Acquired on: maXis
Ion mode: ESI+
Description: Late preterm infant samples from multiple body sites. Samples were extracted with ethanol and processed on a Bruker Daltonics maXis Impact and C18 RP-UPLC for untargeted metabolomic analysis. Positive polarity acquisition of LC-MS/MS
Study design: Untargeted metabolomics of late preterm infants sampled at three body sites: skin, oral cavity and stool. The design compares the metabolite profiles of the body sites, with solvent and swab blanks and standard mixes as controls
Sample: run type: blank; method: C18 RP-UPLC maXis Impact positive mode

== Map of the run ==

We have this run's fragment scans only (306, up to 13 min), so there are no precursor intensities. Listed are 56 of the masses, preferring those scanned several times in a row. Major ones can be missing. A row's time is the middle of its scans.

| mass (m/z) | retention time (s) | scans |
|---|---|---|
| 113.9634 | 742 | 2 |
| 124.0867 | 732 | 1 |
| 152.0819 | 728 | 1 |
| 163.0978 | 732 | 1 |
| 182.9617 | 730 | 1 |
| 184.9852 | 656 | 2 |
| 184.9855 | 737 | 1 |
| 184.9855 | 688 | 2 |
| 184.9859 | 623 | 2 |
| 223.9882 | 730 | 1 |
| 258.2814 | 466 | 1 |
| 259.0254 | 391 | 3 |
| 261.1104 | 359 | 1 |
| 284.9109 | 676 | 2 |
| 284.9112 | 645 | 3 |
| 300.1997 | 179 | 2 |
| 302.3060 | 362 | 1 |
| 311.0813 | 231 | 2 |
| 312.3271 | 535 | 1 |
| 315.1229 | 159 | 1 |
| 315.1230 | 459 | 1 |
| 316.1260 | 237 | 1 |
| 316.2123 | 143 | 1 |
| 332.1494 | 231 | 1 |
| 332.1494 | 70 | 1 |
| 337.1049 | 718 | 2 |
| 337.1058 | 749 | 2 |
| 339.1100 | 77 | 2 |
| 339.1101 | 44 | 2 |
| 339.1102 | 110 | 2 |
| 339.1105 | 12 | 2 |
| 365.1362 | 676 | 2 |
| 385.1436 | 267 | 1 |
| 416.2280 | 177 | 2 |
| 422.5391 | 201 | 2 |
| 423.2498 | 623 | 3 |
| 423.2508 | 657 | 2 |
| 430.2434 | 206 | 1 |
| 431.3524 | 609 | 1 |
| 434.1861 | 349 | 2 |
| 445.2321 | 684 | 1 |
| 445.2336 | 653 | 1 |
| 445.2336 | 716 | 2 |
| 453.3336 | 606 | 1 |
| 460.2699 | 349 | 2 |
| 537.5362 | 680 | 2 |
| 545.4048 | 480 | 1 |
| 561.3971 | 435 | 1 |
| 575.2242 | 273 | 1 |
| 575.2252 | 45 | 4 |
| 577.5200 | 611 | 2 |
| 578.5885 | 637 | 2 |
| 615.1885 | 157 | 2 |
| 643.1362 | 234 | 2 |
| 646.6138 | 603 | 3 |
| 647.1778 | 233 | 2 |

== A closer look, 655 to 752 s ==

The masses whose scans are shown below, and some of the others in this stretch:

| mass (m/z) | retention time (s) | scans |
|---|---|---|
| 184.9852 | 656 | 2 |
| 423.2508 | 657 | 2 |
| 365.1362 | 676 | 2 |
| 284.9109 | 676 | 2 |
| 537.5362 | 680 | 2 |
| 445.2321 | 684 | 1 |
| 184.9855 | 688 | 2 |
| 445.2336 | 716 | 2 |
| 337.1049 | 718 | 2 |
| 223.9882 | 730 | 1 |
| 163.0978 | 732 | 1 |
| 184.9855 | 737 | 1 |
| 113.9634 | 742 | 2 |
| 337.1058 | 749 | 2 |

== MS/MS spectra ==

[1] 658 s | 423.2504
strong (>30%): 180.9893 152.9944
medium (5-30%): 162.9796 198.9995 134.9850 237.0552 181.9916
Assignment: Tentatively dibutyl 2-dibutoxyphosphorylbutanedioate, CCCCOC(=O)CC(C(=O)OCCCC)P(=O)(OCCCC)OCCCC (C20H39O7P, [M+H]+). This scan alone may not settle the call. Confidence 0.58.
Chance of each structure for C20H39O7P [M+H]+:
  dibutyl 2-dibutoxyphosphorylbutanedioate, CCCCOC(=O)CC(C(=O)OCCCC)P(=O)(OCCCC)OCCCC, p=58%
  not listed, p=42%

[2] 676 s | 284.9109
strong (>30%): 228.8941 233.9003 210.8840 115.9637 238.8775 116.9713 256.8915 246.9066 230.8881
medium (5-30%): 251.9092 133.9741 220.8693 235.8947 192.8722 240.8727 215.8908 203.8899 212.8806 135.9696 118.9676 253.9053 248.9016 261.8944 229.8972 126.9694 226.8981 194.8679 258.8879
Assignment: Reads as inorganic or metal-containing ion. Confidence 0.80.

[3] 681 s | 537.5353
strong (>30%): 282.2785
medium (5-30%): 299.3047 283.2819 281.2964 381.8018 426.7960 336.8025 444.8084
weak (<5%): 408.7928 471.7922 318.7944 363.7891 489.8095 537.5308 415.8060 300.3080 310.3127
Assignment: Tentatively N-[2-(hexadecanoylamino)ethyl]hexadecanamide, CCCCCCCCCCCCCCCC(=O)NCCNC(=O)CCCCCCCCCCCCCCC or a related isomer (C34H68N2O2, [M+H]+). Confidence 0.53. Class: Fatty Acyls. This scan alone may not settle the call.

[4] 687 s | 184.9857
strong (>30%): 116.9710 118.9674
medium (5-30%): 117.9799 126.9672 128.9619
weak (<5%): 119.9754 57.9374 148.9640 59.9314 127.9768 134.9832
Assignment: Reads as inorganic or metal-containing ion. Confidence 0.80.

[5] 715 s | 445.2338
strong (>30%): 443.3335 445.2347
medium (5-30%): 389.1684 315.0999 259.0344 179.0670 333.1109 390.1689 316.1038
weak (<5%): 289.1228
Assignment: Mass differences fit C4H8 to 389.1684. Tentative composition C20H39NaO7P+.

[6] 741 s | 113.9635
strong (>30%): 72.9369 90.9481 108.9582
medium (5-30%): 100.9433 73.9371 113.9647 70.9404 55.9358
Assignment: Reads as inorganic or metal-containing ion. Confidence 0.80.

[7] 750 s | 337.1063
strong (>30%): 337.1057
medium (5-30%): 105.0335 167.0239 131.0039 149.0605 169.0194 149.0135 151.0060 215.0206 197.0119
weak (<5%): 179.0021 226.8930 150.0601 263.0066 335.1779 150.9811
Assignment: Tentative composition C18H18NaO5+. This scan alone may not settle the call.

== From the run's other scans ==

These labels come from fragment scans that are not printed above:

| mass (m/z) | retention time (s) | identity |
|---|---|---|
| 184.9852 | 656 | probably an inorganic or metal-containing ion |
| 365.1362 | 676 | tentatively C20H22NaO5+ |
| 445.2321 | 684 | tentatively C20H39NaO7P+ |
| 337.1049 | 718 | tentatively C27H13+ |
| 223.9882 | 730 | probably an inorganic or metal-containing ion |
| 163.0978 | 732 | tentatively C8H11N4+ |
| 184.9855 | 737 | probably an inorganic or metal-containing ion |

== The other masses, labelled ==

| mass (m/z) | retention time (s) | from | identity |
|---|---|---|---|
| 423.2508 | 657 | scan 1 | tentatively dibutyl 2-dibutoxyphosphorylbutanedioate, C20H39O7P [M+H]+, usually a lab contaminant |
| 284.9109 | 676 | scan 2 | probably an inorganic or metal-containing ion |
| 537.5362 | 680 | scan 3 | tentatively N-[2-(hexadecanoylamino)ethyl]hexadecanamide or an isomer, C34H68N2O2 [M+H]+, usually a lab contaminant |
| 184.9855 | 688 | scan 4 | probably an inorganic or metal-containing ion |
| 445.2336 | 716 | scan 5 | tentatively C20H39NaO7P+ |
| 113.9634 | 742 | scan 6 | probably an inorganic or metal-containing ion |
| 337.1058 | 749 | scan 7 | tentatively C18H18NaO5+ |